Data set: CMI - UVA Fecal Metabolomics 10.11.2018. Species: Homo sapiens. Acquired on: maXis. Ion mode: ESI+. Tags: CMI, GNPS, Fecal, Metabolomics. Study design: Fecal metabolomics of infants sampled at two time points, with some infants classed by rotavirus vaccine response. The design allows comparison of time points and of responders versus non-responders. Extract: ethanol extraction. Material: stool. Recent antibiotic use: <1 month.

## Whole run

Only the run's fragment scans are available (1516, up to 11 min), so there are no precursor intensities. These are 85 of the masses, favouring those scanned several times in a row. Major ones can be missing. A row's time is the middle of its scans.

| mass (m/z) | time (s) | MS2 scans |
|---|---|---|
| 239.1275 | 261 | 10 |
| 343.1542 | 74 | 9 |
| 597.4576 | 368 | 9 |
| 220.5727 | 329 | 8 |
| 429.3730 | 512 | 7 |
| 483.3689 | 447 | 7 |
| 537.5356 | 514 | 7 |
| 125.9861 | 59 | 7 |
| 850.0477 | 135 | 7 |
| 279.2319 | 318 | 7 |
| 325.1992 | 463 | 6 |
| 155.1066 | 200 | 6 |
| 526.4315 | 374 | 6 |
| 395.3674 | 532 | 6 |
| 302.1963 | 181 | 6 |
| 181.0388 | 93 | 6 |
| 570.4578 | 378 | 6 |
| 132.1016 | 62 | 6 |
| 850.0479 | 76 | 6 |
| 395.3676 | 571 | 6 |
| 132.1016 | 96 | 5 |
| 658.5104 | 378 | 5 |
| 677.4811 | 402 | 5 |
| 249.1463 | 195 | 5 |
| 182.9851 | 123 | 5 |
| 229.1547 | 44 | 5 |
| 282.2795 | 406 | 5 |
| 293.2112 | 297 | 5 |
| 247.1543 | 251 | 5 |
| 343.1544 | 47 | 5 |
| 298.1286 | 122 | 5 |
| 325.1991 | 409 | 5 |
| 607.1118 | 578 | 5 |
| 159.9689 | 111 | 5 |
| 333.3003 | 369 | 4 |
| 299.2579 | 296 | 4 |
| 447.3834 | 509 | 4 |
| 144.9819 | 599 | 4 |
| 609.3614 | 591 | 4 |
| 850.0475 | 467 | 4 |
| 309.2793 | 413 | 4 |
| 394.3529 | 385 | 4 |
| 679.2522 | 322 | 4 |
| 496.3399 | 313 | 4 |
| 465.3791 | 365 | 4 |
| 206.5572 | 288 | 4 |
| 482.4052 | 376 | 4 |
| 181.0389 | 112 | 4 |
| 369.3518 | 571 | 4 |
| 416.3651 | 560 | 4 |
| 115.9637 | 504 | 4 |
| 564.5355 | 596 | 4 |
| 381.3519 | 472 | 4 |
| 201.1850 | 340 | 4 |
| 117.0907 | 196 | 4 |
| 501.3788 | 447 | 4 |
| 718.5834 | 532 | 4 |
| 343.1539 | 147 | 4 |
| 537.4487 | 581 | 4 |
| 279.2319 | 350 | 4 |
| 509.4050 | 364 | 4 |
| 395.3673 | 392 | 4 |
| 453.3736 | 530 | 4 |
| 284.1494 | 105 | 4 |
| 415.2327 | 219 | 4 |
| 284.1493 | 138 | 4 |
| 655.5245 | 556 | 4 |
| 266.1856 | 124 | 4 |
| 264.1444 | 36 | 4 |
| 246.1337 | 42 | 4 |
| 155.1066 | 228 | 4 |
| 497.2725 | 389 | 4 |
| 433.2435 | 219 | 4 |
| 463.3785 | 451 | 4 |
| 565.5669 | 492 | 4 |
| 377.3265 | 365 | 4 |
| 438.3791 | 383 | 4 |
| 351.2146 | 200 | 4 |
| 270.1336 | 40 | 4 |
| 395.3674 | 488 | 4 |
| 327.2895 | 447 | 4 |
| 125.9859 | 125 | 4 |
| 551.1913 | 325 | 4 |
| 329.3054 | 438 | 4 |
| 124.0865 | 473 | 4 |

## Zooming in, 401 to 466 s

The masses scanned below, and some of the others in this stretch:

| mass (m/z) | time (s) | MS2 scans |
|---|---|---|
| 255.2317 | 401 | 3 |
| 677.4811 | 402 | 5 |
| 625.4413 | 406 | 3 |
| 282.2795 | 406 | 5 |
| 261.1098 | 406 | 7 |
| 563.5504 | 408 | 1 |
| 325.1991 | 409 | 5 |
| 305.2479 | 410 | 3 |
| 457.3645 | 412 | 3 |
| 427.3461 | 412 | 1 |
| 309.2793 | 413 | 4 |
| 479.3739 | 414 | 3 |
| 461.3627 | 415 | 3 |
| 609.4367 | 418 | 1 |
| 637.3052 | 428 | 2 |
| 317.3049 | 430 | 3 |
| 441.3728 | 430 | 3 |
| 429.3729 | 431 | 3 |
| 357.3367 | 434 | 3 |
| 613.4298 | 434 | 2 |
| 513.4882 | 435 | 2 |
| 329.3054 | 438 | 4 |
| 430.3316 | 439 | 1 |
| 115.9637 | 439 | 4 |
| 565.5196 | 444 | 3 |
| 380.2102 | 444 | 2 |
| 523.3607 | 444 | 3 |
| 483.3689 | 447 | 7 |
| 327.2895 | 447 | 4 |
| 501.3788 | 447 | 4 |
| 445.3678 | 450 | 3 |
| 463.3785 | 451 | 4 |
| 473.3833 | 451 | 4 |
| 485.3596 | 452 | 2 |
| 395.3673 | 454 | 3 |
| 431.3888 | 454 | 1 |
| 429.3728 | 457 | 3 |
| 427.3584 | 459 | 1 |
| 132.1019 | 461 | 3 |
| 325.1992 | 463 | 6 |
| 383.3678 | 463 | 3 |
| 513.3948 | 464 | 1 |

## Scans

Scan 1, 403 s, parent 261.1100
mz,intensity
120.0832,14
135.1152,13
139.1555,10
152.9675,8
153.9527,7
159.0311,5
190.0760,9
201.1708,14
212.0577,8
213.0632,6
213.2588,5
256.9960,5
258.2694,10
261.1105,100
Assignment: Best ion formula, uncertain: C13H18NaO4+. A better scan would help confirm this.

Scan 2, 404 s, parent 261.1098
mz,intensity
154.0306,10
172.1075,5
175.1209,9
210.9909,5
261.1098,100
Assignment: Best ion formula, uncertain: C13H18NaO4+. A better scan would help confirm this.

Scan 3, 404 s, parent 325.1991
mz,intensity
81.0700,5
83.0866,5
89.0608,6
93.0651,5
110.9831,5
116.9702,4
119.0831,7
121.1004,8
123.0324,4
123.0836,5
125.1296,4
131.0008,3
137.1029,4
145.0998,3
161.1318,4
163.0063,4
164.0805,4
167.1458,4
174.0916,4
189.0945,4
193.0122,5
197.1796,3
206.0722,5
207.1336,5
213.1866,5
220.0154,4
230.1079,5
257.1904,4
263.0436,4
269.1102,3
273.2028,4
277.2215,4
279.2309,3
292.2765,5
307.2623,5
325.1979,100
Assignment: Best ion formula, uncertain: C16H30NaO5+. A better scan would help confirm this.

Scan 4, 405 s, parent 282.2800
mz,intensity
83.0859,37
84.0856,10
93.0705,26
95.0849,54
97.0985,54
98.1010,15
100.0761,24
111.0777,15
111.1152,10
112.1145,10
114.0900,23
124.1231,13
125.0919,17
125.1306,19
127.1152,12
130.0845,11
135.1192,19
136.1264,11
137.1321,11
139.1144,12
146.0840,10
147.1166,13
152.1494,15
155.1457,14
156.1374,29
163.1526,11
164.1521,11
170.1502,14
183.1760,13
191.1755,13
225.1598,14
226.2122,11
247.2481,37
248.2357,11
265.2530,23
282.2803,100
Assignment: Best ion formula, uncertain: C18H36NO+.

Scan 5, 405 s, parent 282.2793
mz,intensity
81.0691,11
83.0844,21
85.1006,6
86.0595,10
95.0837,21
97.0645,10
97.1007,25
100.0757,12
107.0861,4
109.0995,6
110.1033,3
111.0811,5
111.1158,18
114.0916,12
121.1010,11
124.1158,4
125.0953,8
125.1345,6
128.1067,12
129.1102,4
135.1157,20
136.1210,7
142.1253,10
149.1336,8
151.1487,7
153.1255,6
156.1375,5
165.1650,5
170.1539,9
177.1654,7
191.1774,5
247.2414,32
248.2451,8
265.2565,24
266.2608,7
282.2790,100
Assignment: Likely formula C18H35NO ([M+H]+, ion C18H36NO+). Estimated probability 0.81.
Peak assignments:
- 81.0691 C6H9+
- 83.0844 C6H11+
- 85.1006 C6H13+
- 86.0595 C4H8NO+
- 97.0645 C6H9O+
- 97.1007 C7H13+
- 100.0757 C5H10NO+
- 107.0861 C8H11+
- 111.0811 C7H11O+
- 111.1158 C8H15+
- 114.0916 C6H12NO+
- 121.1010 C9H13+
- 125.0953 C8H13O+
- 128.1067 C7H14NO+
- 135.1157 C10H15+
- 151.1487 C11H19+
- 156.1375 C9H18NO+
- 170.1539 C10H20NO+
- 247.2414 C18H31+ loss of H2O + NH3
- 282.2790 precursor

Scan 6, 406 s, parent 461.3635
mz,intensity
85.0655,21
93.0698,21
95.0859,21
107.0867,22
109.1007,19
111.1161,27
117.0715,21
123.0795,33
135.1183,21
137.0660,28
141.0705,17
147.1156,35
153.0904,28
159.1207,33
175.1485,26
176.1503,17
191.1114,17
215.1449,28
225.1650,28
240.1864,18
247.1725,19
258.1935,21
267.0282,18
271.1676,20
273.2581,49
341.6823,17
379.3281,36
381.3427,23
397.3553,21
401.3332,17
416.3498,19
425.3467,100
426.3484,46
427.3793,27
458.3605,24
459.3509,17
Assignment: Best ion formula, uncertain: C29H49O4+.

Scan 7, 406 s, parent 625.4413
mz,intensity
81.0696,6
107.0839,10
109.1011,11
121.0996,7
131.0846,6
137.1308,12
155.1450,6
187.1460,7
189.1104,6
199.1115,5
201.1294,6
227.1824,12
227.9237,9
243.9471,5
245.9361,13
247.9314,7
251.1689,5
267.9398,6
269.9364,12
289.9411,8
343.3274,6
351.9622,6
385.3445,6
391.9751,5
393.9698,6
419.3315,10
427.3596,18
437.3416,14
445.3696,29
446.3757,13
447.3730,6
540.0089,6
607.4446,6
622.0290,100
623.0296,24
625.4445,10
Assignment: Low-mass fragments fit 131.0846 C10H11+, 109.1011 C8H13+, 81.0696 C6H9+.

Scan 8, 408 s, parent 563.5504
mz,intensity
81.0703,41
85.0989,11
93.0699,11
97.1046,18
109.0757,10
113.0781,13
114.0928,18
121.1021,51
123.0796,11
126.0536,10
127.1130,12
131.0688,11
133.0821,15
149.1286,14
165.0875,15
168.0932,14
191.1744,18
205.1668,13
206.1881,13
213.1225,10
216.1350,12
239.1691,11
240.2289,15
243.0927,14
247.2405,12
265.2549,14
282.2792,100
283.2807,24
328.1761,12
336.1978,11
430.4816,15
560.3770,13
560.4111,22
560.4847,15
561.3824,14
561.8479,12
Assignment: Elutes with scan 5, and the two masses fit one molecule, C18H35NO, as [M+H]+ there and [2M+H]+ here. That would make the ion C36H71N2O2+.

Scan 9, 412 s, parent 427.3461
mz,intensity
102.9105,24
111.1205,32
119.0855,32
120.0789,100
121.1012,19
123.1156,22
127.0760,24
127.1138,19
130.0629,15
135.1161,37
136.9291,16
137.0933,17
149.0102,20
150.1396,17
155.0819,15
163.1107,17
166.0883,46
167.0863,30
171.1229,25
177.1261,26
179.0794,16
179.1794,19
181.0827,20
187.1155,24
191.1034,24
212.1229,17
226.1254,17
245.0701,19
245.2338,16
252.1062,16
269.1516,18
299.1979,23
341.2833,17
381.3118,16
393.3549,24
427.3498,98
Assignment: Low-mass fragments fit 135.1161 C10H15+, 121.1012 C9H13+, 119.0855 C9H11+.

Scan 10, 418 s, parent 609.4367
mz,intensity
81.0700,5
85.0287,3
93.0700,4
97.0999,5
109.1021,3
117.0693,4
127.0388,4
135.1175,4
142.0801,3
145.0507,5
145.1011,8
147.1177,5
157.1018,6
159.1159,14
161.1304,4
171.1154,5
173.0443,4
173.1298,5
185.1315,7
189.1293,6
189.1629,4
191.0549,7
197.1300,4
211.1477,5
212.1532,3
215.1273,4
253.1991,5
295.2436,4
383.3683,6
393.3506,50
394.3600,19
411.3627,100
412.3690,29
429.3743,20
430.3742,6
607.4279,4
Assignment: Likely formula C35H60O8 ([M+H]+, ion C35H61O8+). Estimated probability 0.91. Likely class: Steroids and steroid derivatives.
Peak assignments:
- 81.0700 C6H9+
- 93.0700 C7H9+
- 145.1011 C11H13+
- 157.1018 C12H13+
- 159.1159 C12H15+
- 173.0443 C7H9O5+
- 185.1315 C14H17+
- 191.0549 C7H11O6+
- 211.1477 C16H19+
- 215.1273 C11H19O4+
- 394.3600 C29H46+•
- 411.3627 C29H47O+

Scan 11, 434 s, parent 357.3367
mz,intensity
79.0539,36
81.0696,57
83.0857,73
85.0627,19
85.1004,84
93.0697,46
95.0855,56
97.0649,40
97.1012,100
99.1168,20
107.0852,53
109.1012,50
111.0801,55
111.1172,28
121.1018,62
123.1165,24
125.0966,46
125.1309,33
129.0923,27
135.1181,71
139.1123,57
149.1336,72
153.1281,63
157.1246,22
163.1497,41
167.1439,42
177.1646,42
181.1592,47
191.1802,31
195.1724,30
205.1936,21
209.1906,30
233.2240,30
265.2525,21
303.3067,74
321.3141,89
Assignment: Likely formula C22H44O3 ([M+H]+, ion C22H45O3+). Estimated probability 0.98. Likely class: Fatty Acyls.
Candidates for C22H44O3 [M+H]+, with the chance of each:
- 31% 22-hydroxydocosanoate, O=C(O)CCCCCCCCCCCCCCCCCCCCCO
- 3% 9-hydroxydocosanoic acid, CCCCCCCCCCCCCC(O)CCCCCCCC(=O)O
- 66% something else
Peak assignments:
- 79.0539 C6H7+
- 81.0696 C6H9+
- 83.0857 C6H11+
- 85.1004 C6H13+
- 93.0697 C7H9+
- 95.0855 C7H11+
- 97.0649 C6H9O+
- 97.1012 C7H13+
- 99.1168 C7H15+
- 107.0852 C8H11+
- 109.1012 C8H13+
- 111.0801 C7H11O+
- 111.1172 C8H15+
- 121.1018 C9H13+
- 123.1165 C9H15+
- 125.0966 C8H13O+
- 139.1123 C9H15O+
- 153.1281 C10H17O+
- 181.1592 C12H21O+
- 321.3141 C22H41O+ loss of 2 H2O

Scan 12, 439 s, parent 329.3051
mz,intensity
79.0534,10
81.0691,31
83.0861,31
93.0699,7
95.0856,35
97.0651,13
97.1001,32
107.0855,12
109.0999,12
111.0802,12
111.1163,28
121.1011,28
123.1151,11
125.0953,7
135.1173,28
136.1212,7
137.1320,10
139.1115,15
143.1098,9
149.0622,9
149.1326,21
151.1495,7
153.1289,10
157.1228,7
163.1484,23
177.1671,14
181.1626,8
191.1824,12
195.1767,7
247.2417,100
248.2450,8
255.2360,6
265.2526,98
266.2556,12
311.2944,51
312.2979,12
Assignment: Likely formula C20H40O3 ([M+H]+, ion C20H41O3+). Estimated probability 0.97. Likely class: Fatty Acyls.
Candidates for C20H40O3 [M+H]+, with the chance of each:
- 9% ethyl 12-hydroxyoctadecanoate, CCCCCCC(O)CCCCCCCCCCC(=O)OCC
- 7% ethyl 10-hydroxyoctadecanoate, CCCCCCCCC(O)CCCCCCCCC(=O)OCC
- 6% ethyl 9-hydroxyoctadecanoate, CCCCCCCCCC(O)CCCCCCCC(=O)OCC
- 78% something else
Peak assignments:
- 79.0534 C6H7+
- 81.0691 C6H9+
- 83.0861 C6H11+
- 93.0699 C7H9+
- 95.0856 C7H11+
- 97.0651 C6H9O+
- 97.1001 C7H13+
- 107.0855 C8H11+
- 111.0802 C7H11O+
- 111.1163 C8H15+
- 121.1011 C9H13+
- 125.0953 C8H13O+
- 135.1173 C10H15+
- 137.1320 C10H17+
- 139.1115 C9H15O+
- 149.1326 C11H17+
- 157.1228 C9H17O2+
- 163.1484 C12H19+
- 247.2417 C18H31+
- 265.2526 C18H33O+
- 311.2944 C20H39O2+ loss of H2O

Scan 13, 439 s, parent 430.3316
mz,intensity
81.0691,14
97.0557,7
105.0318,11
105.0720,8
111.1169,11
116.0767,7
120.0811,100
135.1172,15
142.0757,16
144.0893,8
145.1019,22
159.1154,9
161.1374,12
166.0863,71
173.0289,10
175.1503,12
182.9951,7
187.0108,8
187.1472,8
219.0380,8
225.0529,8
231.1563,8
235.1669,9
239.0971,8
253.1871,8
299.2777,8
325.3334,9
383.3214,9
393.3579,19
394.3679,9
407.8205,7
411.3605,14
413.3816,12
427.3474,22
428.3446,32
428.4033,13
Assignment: The ion is C27H44NO3+. Estimated probability 0.99.
Peak assignments:
- 81.0691 C6H9+
- 111.1169 C8H15+
- 120.0811 C8H10N+
- 135.1172 C10H15+
- 145.1019 C11H13+
- 166.0863 C9H12NO2+
- 187.1472 C14H19+

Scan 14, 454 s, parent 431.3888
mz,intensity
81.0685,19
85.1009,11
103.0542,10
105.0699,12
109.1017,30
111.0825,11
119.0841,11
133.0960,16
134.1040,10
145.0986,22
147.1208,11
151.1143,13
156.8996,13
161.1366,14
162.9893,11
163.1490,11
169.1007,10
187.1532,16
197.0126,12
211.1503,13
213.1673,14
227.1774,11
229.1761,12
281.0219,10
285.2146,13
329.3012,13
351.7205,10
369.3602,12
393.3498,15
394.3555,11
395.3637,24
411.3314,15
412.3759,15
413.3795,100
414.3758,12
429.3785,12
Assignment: Best ion formula, uncertain: C29H51O2+.

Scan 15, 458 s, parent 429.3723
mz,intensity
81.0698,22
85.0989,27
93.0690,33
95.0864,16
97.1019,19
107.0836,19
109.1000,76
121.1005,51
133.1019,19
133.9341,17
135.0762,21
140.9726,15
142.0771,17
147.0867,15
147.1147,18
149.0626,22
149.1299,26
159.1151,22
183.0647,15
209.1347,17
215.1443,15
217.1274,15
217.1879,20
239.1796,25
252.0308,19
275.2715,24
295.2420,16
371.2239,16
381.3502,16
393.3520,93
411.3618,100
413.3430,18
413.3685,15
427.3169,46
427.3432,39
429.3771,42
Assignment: The ion is C29H49O2+.

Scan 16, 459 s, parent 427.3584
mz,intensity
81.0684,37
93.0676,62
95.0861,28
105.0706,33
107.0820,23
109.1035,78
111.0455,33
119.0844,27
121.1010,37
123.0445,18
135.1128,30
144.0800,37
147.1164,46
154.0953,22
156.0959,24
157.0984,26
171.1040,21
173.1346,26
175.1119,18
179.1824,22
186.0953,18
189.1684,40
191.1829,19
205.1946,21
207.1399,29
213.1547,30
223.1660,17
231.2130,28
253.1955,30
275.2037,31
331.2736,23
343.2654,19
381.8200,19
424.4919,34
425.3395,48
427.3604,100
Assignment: Low-mass fragments fit 147.1164 C11H15+, 144.0800 C10H10N+, 135.1128 C5H15N2O2+, 123.0445 C7H7O2+, 121.1010 C9H13+, 95.0861 C7H11+.

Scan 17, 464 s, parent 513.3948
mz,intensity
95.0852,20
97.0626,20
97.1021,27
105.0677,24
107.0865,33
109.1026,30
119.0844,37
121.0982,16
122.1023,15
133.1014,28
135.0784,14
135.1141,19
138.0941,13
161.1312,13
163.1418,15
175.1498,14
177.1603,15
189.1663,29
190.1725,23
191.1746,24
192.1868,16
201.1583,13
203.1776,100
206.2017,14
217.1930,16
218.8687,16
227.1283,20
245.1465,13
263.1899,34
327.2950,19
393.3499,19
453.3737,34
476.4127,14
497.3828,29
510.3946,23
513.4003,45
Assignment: The ion is C33H53O4+.

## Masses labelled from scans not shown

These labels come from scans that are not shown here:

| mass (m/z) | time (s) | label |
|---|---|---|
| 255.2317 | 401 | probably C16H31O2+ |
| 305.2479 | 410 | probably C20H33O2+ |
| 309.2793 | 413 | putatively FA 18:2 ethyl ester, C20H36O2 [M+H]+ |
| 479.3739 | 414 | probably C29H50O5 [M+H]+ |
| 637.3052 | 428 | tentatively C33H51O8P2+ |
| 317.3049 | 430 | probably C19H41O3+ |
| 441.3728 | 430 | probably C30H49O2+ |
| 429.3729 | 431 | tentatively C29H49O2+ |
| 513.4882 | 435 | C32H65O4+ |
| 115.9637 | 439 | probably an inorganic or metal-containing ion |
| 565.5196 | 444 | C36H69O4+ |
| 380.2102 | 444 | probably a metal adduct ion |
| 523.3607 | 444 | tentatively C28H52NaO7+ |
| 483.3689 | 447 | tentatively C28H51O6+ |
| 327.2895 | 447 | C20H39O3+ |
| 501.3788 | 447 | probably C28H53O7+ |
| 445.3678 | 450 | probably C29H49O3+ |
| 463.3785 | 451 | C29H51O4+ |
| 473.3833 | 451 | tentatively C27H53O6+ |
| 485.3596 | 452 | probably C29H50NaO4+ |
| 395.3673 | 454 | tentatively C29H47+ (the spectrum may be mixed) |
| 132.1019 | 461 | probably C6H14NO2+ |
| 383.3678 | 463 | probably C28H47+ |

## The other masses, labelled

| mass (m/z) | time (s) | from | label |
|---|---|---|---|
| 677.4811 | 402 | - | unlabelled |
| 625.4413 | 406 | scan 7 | unlabelled |
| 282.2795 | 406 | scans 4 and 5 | probably C18H35NO [M+H]+ |
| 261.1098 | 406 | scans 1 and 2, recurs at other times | tentatively C13H18NaO4+ (perhaps background, or a peak's tail) |
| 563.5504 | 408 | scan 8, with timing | probably [2M+H]+ of the molecule that gives 282.2795 (C18H35NO) |
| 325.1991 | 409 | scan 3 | tentatively C16H30NaO5+ |
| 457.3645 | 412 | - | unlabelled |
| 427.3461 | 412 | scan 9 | unlabelled |
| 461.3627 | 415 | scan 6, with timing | probably [M+H-H2O]+ of the molecule that gives 479.3739 (C29H50O5) |
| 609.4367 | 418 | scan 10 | probably C35H60O8 [M+H]+ |
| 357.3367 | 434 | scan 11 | probably C22H44O3 [M+H]+ |
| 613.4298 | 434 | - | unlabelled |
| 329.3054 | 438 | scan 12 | probably C20H40O3 [M+H]+ |
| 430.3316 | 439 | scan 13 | C27H44NO3+ |
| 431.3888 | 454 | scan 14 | tentatively C29H51O2+ |
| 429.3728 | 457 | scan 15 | probably C29H49O2+ |
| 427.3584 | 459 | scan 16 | unlabelled |
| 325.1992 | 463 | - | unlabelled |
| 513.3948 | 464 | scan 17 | probably C33H53O4+ |

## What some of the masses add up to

- At 406 s, 2 masses probably come from one molecule, C18H35NO: 282.2795 [M+H]+ and 563.5504 [2M+H]+.
- At 414 s, 2 masses probably come from one molecule, C29H50O5: 479.3739 [M+H]+ and 461.3627 [M+H-H2O]+.